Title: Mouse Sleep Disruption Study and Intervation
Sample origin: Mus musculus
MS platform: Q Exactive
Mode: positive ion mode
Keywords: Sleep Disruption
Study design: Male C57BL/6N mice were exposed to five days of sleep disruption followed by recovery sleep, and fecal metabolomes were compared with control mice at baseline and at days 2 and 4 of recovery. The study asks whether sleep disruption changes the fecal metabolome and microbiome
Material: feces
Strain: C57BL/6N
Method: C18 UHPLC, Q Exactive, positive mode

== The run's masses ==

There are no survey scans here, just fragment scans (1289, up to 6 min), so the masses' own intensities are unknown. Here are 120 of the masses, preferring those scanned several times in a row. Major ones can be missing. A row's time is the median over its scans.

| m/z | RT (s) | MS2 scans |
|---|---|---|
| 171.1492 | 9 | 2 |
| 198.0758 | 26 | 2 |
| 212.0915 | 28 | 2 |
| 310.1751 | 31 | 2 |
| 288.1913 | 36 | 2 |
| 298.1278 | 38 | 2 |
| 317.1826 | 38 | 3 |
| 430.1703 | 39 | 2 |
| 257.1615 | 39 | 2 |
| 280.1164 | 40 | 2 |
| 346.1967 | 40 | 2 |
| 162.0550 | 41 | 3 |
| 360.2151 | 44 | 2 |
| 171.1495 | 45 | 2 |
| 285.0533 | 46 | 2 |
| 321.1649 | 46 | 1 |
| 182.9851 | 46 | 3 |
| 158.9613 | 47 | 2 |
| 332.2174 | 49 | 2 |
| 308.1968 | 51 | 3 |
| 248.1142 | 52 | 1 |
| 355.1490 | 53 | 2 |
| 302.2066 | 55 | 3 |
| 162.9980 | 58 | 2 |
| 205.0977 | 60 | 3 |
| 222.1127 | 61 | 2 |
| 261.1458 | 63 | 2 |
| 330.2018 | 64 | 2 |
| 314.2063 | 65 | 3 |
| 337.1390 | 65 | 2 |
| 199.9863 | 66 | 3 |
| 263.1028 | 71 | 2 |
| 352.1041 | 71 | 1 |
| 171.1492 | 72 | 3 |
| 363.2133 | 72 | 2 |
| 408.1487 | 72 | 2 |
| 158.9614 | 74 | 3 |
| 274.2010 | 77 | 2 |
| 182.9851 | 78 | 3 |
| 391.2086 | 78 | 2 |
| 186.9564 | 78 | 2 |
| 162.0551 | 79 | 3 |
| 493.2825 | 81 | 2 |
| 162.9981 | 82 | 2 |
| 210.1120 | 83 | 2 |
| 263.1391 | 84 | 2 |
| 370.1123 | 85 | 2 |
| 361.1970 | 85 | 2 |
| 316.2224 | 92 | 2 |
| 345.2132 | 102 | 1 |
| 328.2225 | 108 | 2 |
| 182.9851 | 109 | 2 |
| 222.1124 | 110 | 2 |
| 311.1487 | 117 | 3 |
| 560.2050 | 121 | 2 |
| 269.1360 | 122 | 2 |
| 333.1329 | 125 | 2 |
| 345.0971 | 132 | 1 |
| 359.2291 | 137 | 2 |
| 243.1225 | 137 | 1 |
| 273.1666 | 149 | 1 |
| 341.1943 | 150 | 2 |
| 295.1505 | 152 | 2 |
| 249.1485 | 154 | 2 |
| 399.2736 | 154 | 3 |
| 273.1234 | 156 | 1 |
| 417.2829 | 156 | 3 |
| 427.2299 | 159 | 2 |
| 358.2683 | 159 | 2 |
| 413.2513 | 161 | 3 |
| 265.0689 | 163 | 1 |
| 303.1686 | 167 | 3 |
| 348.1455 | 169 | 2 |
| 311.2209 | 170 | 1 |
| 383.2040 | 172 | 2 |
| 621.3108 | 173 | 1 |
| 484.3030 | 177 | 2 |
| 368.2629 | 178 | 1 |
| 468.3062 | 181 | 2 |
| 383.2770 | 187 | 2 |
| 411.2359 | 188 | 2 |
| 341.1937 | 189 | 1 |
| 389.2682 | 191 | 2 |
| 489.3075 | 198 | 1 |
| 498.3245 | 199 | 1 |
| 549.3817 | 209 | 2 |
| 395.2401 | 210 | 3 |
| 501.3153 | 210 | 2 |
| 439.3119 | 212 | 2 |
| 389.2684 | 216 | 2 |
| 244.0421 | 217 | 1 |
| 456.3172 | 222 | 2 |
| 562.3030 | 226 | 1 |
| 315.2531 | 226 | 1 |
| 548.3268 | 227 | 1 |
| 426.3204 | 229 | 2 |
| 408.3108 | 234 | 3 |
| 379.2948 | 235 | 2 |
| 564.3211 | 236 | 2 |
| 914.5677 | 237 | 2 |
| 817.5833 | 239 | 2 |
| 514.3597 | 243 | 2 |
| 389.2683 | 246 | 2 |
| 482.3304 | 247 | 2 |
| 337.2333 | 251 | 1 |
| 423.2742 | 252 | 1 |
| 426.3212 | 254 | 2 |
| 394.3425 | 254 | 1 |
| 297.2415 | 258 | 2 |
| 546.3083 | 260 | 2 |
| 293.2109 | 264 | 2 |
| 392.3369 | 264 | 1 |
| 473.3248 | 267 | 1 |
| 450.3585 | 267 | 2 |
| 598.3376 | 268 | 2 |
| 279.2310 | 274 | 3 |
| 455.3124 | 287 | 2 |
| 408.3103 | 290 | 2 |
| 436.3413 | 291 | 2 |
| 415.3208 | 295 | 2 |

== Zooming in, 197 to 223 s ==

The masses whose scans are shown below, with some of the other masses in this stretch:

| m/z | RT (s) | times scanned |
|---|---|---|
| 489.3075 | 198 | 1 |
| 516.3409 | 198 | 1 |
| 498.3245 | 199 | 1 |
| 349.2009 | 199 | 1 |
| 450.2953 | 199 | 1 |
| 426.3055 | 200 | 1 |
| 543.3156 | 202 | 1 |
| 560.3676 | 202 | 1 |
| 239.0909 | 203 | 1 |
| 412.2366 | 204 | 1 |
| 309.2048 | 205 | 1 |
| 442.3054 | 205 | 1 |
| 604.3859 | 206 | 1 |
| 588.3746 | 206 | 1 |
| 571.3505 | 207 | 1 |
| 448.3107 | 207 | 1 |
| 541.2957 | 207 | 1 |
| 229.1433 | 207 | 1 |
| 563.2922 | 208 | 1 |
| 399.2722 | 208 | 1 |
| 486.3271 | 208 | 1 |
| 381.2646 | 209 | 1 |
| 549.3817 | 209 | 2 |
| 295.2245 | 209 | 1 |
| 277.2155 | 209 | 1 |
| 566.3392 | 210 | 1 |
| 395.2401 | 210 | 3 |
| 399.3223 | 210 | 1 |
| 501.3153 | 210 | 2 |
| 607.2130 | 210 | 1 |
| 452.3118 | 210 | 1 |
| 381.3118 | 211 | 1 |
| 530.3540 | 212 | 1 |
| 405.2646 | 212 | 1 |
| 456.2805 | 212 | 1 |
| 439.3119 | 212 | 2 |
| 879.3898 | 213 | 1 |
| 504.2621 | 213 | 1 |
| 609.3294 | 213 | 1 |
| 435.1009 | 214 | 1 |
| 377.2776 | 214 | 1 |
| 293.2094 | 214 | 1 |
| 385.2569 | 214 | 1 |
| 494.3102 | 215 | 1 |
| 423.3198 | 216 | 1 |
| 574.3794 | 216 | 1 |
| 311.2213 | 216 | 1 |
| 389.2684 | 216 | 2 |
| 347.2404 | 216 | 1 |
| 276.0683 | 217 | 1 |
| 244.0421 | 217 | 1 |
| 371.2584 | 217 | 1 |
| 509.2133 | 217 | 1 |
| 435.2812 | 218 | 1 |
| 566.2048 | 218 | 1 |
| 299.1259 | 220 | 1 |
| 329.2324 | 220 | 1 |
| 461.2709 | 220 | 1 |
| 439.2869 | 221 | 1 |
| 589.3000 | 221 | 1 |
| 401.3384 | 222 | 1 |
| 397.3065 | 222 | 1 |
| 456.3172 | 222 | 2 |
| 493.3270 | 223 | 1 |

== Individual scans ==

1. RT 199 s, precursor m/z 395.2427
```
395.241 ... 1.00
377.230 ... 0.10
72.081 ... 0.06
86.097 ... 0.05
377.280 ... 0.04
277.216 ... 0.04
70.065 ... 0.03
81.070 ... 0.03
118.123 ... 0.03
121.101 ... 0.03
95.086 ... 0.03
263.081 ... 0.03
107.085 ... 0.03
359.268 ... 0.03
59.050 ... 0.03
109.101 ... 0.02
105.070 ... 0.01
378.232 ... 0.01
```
Precursor loses HCl to 359.268. Fragments with one fitting formula: 121.101 C9H13+, 118.123 C6H16NO+, 109.101 C8H13+, 107.085 C8H11+, 105.070 C8H9+, 95.086 C7H11+, 86.097 C5H12N+, 81.070 C6H9+, 72.081 C4H10N+, 70.065 C4H8N+, 59.050 C3H7O+. Often a marker: 86.097 (leucine or isoleucine immonium), 70.065 (proline immonium); isomers are possible.

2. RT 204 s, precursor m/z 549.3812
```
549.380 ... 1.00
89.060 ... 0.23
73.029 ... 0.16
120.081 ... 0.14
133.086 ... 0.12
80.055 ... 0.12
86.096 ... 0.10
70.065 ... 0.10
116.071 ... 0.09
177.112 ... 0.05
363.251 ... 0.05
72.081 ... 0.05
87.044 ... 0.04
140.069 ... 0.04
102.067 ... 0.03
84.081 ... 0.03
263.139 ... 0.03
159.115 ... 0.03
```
Fragments with one fitting formula: 120.081 C8H10N+, 116.071 C5H10NO2+, 89.060 C4H9O2+, 87.044 C4H7O2+, 86.096 C5H12N+, 84.081 C5H10N+, 73.029 C3H5O2+, 72.081 C4H10N+, 70.065 C4H8N+. Often a marker: 120.081 (phenylalanine immonium), 89.060 (polyethylene glycol unit), 86.096 (leucine or isoleucine immonium); isomers are possible.

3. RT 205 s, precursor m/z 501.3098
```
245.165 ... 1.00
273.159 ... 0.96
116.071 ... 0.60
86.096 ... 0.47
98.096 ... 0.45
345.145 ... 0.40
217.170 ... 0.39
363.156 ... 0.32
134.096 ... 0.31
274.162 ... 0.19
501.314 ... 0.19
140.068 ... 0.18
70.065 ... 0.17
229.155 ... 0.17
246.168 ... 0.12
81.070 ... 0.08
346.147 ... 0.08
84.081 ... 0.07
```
Fragments with one fitting formula: 134.096 C9H12N+, 116.071 C5H10NO2+, 98.096 C6H12N+, 86.096 C5H12N+, 84.081 C5H10N+, 81.070 C6H9+, 70.065 C4H8N+. Often a marker: 86.096 (leucine or isoleucine immonium), 70.065 (proline immonium); isomers are possible.

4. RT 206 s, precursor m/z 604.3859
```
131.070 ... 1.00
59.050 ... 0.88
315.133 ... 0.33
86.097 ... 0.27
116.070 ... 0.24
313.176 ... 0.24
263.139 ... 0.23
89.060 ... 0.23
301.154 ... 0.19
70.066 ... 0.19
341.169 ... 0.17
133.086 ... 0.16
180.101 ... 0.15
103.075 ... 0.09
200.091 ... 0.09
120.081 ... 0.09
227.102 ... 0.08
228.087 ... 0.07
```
Fragments with one fitting formula: 120.081 C8H10N+, 116.070 C5H10NO2+, 89.060 C4H9O2+, 86.097 C5H12N+, 70.066 C4H8N+, 59.050 C3H7O+. Often a marker: 89.060 (polyethylene glycol unit), 86.097 (leucine or isoleucine immonium), 70.066 (proline immonium); isomers are possible.

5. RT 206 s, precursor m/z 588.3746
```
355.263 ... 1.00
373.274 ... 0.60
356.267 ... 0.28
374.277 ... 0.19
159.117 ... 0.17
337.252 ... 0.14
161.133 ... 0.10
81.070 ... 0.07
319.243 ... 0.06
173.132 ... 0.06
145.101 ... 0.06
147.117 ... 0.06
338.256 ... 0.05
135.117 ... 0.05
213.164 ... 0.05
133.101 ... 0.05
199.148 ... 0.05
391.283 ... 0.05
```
Ion C30H54NO10+, likely [M+NH4]+ of C30H50O10; structure open. Some main peaks are unassigned, so the spectrum may be mixed.

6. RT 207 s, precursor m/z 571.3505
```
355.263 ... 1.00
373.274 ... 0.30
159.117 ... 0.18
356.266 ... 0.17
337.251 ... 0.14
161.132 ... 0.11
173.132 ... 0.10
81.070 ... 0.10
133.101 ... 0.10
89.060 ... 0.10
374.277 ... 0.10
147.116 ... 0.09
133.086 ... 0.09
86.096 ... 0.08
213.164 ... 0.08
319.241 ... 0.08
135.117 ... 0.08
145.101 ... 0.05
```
Comes out with scan 5, and together they fit one molecule, C30H50O10, as [M+NH4]+ there and [M+H]+ here. That would make the ion C30H51O10+.

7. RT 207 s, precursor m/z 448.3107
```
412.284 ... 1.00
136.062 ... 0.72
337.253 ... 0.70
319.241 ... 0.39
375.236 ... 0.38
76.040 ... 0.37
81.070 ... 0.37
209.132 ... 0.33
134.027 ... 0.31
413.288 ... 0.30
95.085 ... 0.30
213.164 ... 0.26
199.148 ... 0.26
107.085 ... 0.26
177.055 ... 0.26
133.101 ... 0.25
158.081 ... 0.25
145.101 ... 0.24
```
Fragments with one fitting formula: 145.101 C11H13+, 133.101 C10H13+, 107.085 C8H11+, 95.085 C7H11+, 81.070 C6H9+, 76.040 C2H6NO2+.

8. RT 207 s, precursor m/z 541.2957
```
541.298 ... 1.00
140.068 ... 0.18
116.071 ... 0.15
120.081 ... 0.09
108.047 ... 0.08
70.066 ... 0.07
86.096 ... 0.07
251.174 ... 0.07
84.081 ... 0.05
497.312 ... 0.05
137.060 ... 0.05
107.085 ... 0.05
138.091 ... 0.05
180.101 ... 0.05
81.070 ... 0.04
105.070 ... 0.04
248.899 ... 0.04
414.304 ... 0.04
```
Fragments with one fitting formula: 120.081 C8H10N+, 116.071 C5H10NO2+, 107.085 C8H11+, 105.070 C8H9+, 86.096 C5H12N+, 84.081 C5H10N+, 81.070 C6H9+, 70.066 C4H8N+. Often a marker: 120.081 (phenylalanine immonium), 86.096 (leucine or isoleucine immonium), 84.081 (lysine or pipecolate immonium); isomers are possible.

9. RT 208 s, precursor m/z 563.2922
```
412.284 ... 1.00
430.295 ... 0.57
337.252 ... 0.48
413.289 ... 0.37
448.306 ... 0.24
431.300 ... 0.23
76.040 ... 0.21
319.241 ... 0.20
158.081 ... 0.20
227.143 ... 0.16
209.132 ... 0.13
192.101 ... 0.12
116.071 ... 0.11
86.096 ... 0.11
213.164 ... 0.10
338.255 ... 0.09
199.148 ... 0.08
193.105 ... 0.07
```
Fragments with one fitting formula: 116.071 C5H10NO2+, 86.096 C5H12N+, 76.040 C2H6NO2+.

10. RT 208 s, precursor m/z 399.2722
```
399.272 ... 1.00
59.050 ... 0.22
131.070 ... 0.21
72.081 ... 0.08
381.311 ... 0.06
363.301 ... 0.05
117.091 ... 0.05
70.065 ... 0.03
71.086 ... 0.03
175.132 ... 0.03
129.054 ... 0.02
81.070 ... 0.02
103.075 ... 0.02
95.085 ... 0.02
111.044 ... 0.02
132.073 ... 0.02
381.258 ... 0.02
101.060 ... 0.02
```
Fragments with one fitting formula: 95.085 C7H11+, 81.070 C6H9+, 72.081 C4H10N+, 71.086 C5H11+, 70.065 C4H8N+, 59.050 C3H7O+.

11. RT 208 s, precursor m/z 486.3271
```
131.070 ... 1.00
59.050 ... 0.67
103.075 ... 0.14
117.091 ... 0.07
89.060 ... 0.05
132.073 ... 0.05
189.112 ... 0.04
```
Fragments with one fitting formula: 89.060 C4H9O2+, 59.050 C3H7O+. Tentative formulas, best first: C22H48NO10+ 0.29.

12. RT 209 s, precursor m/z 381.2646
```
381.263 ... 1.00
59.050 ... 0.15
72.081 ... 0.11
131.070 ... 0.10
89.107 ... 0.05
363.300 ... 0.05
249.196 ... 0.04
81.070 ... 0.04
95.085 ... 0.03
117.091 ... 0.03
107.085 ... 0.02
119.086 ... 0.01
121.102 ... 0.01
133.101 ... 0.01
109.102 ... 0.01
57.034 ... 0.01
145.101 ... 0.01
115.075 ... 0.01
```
Tentative composition C22H37O5+. This scan alone may not settle the call.
Fragment ions:
- 57.034 C3H5O+
- 59.050 C3H7O+
- 81.070 C6H9+
- 95.085 C7H11+
- 107.085 C8H11+
- 109.102 C8H13+
- 115.075 C6H11O2+
- 117.091 C6H13O2+
- 119.086 C9H11+
- 121.102 C9H13+
- 131.070 C6H11O3+
- 133.101 C10H13+
- 145.101 C11H13+
- 381.263 precursor

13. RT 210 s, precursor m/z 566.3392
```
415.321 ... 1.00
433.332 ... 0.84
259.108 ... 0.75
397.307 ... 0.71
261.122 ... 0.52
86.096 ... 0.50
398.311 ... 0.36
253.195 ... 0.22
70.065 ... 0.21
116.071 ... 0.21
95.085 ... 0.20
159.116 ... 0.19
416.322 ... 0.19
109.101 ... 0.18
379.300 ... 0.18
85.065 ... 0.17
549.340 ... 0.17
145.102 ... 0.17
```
Tentative composition C27H52NO9S+.
Fragment ions:
- 85.065 C5H9O+
- 95.085 C7H11+
- 109.101 C8H13+
- 145.102 C11H13+
- 159.116 C12H15+
- 253.195 C19H25+
- 398.311 C23H44NO2S+
- 415.321 C24H47O3S+
- 433.332 C24H49O4S+

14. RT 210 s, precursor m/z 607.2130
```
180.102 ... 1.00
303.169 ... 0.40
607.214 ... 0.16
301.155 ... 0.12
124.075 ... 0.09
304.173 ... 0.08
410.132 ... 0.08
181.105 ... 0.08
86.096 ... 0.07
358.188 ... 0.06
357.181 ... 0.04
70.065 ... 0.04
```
Tentative composition C31H36NaO11+. This scan alone may not settle the call. Some main peaks are unassigned, so the spectrum may be mixed.

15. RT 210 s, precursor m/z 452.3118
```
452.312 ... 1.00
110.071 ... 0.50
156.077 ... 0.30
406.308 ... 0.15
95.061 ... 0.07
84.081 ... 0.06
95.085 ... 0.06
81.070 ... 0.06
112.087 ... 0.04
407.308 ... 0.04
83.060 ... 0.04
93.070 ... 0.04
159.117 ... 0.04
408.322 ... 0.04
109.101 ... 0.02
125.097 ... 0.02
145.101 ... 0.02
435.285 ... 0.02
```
Ion C24H42N3O5+, likely [M+H]+ of C24H41N3O5; structure open.
Fragment ions:
- 81.070 C6H9+
- 83.060 C4H7N2+
- 84.081 C5H10N+
- 93.070 C7H9+
- 95.061 C5H7N2+
- 95.085 C7H11+
- 109.101 C8H13+
- 110.071 C5H8N3+
- 112.087 C5H10N3+
- 125.097 C8H13O+
- 145.101 C11H13+
- 156.077 C6H10N3O2+
- 159.117 C12H15+
- 406.308 C23H40N3O3+ (loss of CH2O2)
- 408.322 C23H42N3O3+ (loss of CO2)
- 435.285 C24H39N2O5+ (loss of NH3)
- 452.312 precursor
Ranked candidates for C24H41N3O5 [M+H]+:
- O=C(O)CCCCCCCCCCCCCCCCC(=O)NC(Cc1cnc[nH]1)C(=O)O (in silico): 12%
- O=C(CCCCCCCC1OC1CCCCCCCCO)NC(Cc1cnc[nH]1)C(=O)O (in silico): 4%
- other: 84%

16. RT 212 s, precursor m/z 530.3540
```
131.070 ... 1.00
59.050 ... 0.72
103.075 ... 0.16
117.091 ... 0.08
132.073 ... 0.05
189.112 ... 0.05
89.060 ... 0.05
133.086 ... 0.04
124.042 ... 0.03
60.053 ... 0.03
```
Tentative composition C24H52NO11+.
Fragment ions:
- 59.050 C3H7O+
- 89.060 C4H9O2+
- 103.075 C5H11O2+
- 117.091 C6H13O2+
- 131.070 C6H11O3+
- 133.086 C6H13O3+
- 189.112 C9H17O4+

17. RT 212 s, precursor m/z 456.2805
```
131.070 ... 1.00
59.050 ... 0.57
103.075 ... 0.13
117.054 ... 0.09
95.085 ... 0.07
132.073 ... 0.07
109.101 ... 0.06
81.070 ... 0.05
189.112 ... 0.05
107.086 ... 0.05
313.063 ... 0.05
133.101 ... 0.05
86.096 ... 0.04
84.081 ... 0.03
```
Tentative composition C21H38N5O6+. This spectrum alone may not be enough to confirm it.
Fragment ions:
- 59.050 C3H7O+
- 81.070 C6H9+
- 86.096 C5H12N+
- 95.085 C7H11+
- 103.075 C5H11O2+
- 107.086 C8H11+
- 109.101 C8H13+
- 117.054 C5H9O3+
- 131.070 C6H11O3+
- 133.101 C10H13+
- 189.112 C9H17O4+

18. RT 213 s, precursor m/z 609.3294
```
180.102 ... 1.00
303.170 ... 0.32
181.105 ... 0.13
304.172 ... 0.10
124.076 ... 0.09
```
Tentative composition C33H45N4O7+.
Fragment ions:
- 124.076 C7H10NO+
- 180.102 C10H14NO2+
- 303.170 C17H23N2O3+

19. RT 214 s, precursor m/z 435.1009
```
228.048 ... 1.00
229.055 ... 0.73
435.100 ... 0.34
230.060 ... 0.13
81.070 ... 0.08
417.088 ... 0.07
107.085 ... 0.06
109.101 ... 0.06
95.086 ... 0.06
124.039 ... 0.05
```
Fragments with one fitting formula: 109.101 C8H13+, 107.085 C8H11+, 95.086 C7H11+, 81.070 C6H9+. Tentative formulas, best first: C23H19N2O5S+ 0.37; C17H20N2NaO10+ 0.12.

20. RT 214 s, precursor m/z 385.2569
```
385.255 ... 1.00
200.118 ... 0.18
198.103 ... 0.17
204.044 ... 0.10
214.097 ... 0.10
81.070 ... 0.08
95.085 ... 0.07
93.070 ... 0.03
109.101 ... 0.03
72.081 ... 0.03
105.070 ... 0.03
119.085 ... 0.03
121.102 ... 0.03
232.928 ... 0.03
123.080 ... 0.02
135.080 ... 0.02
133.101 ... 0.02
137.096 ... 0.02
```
Fragments with one fitting formula: 137.096 C9H13O+, 133.101 C10H13+, 121.102 C9H13+, 119.085 C9H11+, 109.101 C8H13+, 105.070 C8H9+, 95.085 C7H11+, 93.070 C7H9+, 81.070 C6H9+, 72.081 C4H10N+.

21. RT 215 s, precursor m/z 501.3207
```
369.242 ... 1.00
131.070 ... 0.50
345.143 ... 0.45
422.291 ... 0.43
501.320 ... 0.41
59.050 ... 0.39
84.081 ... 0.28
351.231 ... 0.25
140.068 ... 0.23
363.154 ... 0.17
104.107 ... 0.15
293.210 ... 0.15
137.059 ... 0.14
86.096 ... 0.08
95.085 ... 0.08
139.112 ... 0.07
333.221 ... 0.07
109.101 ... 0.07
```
Fragments with one fitting formula: 109.101 C8H13+, 104.107 C5H14NO+, 95.085 C7H11+, 86.096 C5H12N+, 84.081 C5H10N+, 59.050 C3H7O+. Often a marker: 84.081 (lysine or pipecolate immonium); isomers are possible.

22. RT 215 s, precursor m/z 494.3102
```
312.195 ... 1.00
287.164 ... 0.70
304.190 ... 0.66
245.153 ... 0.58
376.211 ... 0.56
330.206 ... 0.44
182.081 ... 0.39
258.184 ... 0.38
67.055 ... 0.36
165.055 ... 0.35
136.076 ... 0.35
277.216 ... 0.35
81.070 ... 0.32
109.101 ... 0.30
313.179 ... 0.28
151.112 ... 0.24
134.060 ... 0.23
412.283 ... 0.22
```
Ion C27H44NO7+, likely [M+H]+ of C27H43NO7; structure open.
Fragment ions:
- 67.055 C5H7+
- 81.070 C6H9+
- 109.101 C8H13+
- 134.060 C8H8NO+
- 136.076 C8H10NO+
- 151.112 C10H15O+
- 165.055 C9H9O3+
- 182.081 C9H12NO3+
- 245.153 C16H21O2+
- 258.184 C17H24NO+
- 277.216 C18H29O2+
- 287.164 C18H23O3+
- 304.190 C18H26NO3+
- 312.195 C17H28O5+•
- 330.206 C20H28NO3+
- 376.211 C21H30NO5+
- 412.283 C26H38NO3+

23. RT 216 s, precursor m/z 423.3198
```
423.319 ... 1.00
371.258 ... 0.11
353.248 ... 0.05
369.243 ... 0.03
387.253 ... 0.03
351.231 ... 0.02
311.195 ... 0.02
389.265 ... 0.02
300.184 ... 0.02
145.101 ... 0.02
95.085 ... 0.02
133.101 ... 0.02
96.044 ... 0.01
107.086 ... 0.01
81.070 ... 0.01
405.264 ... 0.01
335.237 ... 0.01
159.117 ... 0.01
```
Tentative composition C24H43N2O4+. This ion alone may not settle the call.

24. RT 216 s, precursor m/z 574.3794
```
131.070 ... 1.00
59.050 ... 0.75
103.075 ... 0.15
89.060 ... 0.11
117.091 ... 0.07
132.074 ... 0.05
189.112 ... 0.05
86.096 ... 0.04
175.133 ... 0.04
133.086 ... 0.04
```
Ion C26H56NO12+, likely [M+NH4]+ of C26H52O12; structure open.
Fragment ions:
- 59.050 C3H7O+
- 89.060 C4H9O2+
- 103.075 C5H11O2+
- 117.091 C6H13O2+
- 131.070 C6H11O3+
- 133.086 C6H13O3+
- 175.133 C9H19O3+
- 189.112 C9H17O4+
Ranked candidates:
- COCCOCCOCCOCCOCCOCCOCCOCCOCCOCCC(=O)OC(C)(C)C as [M+NH4]+: 11%
- COCCOCCOCCOCCOCCOCCNCCOCCOCCOCCOCCOCCOC as [M+H]+: 5%
- CCCCOCCOCCOCCOCCOCCOCCOCCOCCOCCOCCC(=O)OC as [M+NH4]+: 5%
- other: 79%

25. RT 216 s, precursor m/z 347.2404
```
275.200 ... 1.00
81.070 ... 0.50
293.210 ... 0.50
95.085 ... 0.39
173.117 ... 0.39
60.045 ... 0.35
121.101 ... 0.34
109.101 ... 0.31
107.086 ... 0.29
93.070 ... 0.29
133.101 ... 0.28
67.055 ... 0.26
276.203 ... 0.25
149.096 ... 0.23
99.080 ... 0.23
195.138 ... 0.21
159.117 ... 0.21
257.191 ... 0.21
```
Ion C18H35O6+, likely [M+H]+ of C18H34O6; structure open. Likely class: Fatty Acyls.
Fragment ions:
- 67.055 C5H7+
- 81.070 C6H9+
- 93.070 C7H9+
- 95.085 C7H11+
- 99.080 C6H11O+
- 107.086 C8H11+
- 109.101 C8H13+
- 121.101 C9H13+
- 133.101 C10H13+
- 149.096 C10H13O+
- 159.117 C12H15+
- 173.117 C9H17O3+
- 257.191 C18H25O+
- 275.200 C18H27O2+
- 293.210 C18H29O3+ (loss of 3 H2O)

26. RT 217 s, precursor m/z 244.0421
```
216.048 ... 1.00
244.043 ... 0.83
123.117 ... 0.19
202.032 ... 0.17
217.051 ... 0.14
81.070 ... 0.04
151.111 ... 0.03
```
Ion C13H10NO2S+, likely [M+H]+ of C13H9NO2S; structure open.
Fragment ions:
- 202.032 C11H8NOS+ (loss of C2H2O)
- 216.048 C12H10NOS+ (loss of CO)
- 244.043 precursor

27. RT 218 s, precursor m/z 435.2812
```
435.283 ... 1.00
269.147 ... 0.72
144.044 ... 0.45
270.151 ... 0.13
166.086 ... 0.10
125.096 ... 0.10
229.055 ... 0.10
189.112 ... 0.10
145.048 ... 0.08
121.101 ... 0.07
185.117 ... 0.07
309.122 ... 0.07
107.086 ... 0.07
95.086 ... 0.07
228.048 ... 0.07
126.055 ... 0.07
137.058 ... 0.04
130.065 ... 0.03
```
Tentative composition C22H40N2NaO5+. This ion alone may not settle the call.
Fragment ions:
- 95.086 C7H11+
- 107.086 C8H11+
- 121.101 C9H13+
- 125.096 C8H13O+
- 126.055 C6H8NO2+
- 130.065 C9H8N+
- 137.058 C6H10NaO2+
- 144.044 C9H6NO+
- 166.086 C9H12NO2+
- 185.117 C10H17O3+
- 189.112 C9H17O4+
- 269.147 C11H22N2NaO4+
- 435.283 precursor

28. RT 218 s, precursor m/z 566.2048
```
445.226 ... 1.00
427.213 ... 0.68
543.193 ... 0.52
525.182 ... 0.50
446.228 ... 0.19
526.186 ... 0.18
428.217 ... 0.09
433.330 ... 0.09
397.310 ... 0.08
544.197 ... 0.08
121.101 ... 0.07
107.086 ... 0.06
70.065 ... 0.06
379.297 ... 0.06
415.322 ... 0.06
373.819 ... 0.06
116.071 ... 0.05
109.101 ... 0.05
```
Fragments with one fitting formula: 121.101 C9H13+, 116.071 C5H10NO2+, 109.101 C8H13+, 107.086 C8H11+, 70.065 C4H8N+.

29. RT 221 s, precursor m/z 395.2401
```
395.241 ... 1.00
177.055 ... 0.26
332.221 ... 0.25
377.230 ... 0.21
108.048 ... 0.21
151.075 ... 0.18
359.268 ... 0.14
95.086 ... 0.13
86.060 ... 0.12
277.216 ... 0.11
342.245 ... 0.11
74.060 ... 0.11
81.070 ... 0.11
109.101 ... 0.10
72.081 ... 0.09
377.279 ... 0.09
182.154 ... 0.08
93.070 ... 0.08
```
Precursor loses H2O to 377.230. Fragments with one fitting formula: 109.101 C8H13+, 95.086 C7H11+, 93.070 C7H9+, 86.060 C4H8NO+, 81.070 C6H9+, 74.060 C3H8NO+, 72.081 C4H10N+.

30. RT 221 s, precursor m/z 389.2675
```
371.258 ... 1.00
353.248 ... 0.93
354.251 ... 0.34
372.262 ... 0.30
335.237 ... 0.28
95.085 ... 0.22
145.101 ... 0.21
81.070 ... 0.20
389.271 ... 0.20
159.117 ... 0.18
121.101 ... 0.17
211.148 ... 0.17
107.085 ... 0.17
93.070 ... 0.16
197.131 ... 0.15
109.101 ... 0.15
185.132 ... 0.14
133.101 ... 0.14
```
Ion C24H37O4+, likely [M+H-2H2O]+ of C24H40O6; structure open.
Fragment ions:
- 81.070 C6H9+
- 93.070 C7H9+
- 95.085 C7H11+
- 107.085 C8H11+
- 109.101 C8H13+
- 121.101 C9H13+
- 133.101 C10H13+
- 145.101 C11H13+
- 159.117 C12H15+
- 185.132 C14H17+
- 197.131 C15H17+
- 211.148 C16H19+
- 335.237 C24H31O+ (loss of 3 H2O)
- 353.248 C24H33O2+ (loss of 2 H2O)
- 371.258 C24H35O3+ (loss of H2O)
- 389.271 precursor
Ranked candidates:
- 3beta,7alpha,12alpha-Trihydroxychol-5-en-24-oic Acid, CC(CCC(=O)O)C1CCC2C3C(O)C=C4CC(O)CCC4(C)C3CC(O)C12C as [M+H-H2O]+: 11%
- CC(CCC(=O)O)C1CCC2C3C(O)C(O)C4CC(O)CCC4(C)C3CC(O)C12C as [M+H-2H2O]+: 5%
- CC(CCC(=O)O)C1CCC2C3C(=O)C(O)C4CC(O)CCC4(C)C3CCC12C as [M+H-H2O]+: 4%
- other: 80%

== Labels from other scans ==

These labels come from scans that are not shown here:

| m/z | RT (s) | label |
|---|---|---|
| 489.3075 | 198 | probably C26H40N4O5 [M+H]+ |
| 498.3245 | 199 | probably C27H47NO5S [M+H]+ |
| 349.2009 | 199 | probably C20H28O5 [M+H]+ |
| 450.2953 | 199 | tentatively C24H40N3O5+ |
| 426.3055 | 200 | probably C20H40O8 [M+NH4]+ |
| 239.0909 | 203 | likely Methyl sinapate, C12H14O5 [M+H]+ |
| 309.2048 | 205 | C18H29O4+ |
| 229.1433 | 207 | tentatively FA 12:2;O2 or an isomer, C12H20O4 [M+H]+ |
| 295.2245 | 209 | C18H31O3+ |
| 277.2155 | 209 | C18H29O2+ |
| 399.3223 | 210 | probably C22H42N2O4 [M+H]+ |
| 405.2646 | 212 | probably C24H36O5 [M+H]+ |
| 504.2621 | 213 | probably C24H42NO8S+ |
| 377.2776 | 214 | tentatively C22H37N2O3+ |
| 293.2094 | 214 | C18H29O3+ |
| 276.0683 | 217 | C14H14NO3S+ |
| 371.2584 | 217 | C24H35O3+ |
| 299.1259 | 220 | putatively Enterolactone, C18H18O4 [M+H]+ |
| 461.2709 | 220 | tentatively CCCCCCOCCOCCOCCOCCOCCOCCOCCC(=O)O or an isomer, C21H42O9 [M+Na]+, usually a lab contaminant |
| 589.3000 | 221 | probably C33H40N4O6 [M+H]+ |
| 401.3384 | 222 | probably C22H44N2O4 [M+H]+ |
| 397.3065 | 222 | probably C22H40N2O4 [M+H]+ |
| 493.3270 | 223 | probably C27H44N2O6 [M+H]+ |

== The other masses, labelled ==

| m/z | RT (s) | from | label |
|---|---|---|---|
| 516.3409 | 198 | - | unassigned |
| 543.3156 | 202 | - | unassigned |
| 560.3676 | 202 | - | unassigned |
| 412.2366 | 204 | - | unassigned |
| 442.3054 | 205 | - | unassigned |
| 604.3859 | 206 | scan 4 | unassigned |
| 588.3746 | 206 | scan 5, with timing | probably [M+NH4]+ of the molecule that gives 571.3505 (C30H50O10) |
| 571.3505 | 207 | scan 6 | probably C30H50O10 [M+H]+ (the spectrum may be mixed) |
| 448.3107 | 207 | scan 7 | unassigned |
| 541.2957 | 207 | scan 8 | unassigned |
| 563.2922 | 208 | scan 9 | unassigned |
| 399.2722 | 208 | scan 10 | unassigned |
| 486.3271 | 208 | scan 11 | unassigned |
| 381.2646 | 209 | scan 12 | tentatively C22H37O5+ |
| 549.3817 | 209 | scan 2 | unassigned |
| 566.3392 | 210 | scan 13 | tentatively C27H52NO9S+ |
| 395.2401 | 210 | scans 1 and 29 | unassigned |
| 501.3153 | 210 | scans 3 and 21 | unassigned |
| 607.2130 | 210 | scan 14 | tentatively C31H36NaO11+ (the spectrum may be mixed) |
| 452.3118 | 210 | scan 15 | probably C24H41N3O5 [M+H]+ |
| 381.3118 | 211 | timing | probably [M+H-H2O]+ of the molecule that gives 399.3223 (C22H42N2O4) |
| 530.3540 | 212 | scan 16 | tentatively C24H52NO11+ |
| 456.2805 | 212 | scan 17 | tentatively C21H38N5O6+ |
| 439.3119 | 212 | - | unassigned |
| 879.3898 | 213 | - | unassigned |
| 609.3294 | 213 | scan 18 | tentatively C33H45N4O7+ |
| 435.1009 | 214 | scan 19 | unassigned |
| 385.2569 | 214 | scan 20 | unassigned |
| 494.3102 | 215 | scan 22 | probably C27H43NO7 [M+H]+ |
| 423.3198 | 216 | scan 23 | tentatively C24H43N2O4+ |
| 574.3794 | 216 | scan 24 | probably C26H52O12 [M+NH4]+ |
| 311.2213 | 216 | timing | probably [M+H-2H2O]+ of the molecule that gives 347.2404 (C18H34O6) |
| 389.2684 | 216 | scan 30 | probably C24H40O6 [M+H-2H2O]+ |
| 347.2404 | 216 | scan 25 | probably C18H34O6 [M+H]+ |
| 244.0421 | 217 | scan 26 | probably C13H9NO2S [M+H]+ |
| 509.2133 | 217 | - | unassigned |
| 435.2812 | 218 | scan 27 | tentatively C22H40N2NaO5+ |
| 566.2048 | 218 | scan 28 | unassigned |
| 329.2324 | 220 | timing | probably [M+H-H2O]+ of the molecule that gives 347.2404 (C18H34O6) |
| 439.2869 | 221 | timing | probably [M+H]+ of the molecule that gives 461.2709 (tentatively CCCCCCOCCOCCOCCOCCOCCOCCOCCC(=O)O or an isomer), usually a lab contaminant |
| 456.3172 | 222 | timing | probably [M+NH4]+ of the molecule that gives 461.2709 (tentatively CCCCCCOCCOCCOCCOCCOCCOCCOCCC(=O)O or an isomer), usually a lab contaminant |

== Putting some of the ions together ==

- At 207 s, 2 masses probably come from one molecule, C30H50O10: 571.3505 [M+H]+ and 588.3746 [M+NH4]+.
- At 210 s, 2 masses probably come from one molecule, C22H42N2O4: 399.3223 [M+H]+ and 381.3118 [M+H-H2O]+.
- At 216 s, 3 masses probably come from one molecule, C18H34O6: 347.2404 [M+H]+, 329.2324 [M+H-H2O]+ and 311.2213 [M+H-2H2O]+.
- At 220 s, 3 masses probably come from one molecule, tentatively CCCCCCOCCOCCOCCOCCOCCOCCOCCC(=O)O or an isomer (C21H42O9), usually a lab contaminant: 461.2709 [M+Na]+, 439.2869 [M+H]+ and 456.3172 [M+NH4]+.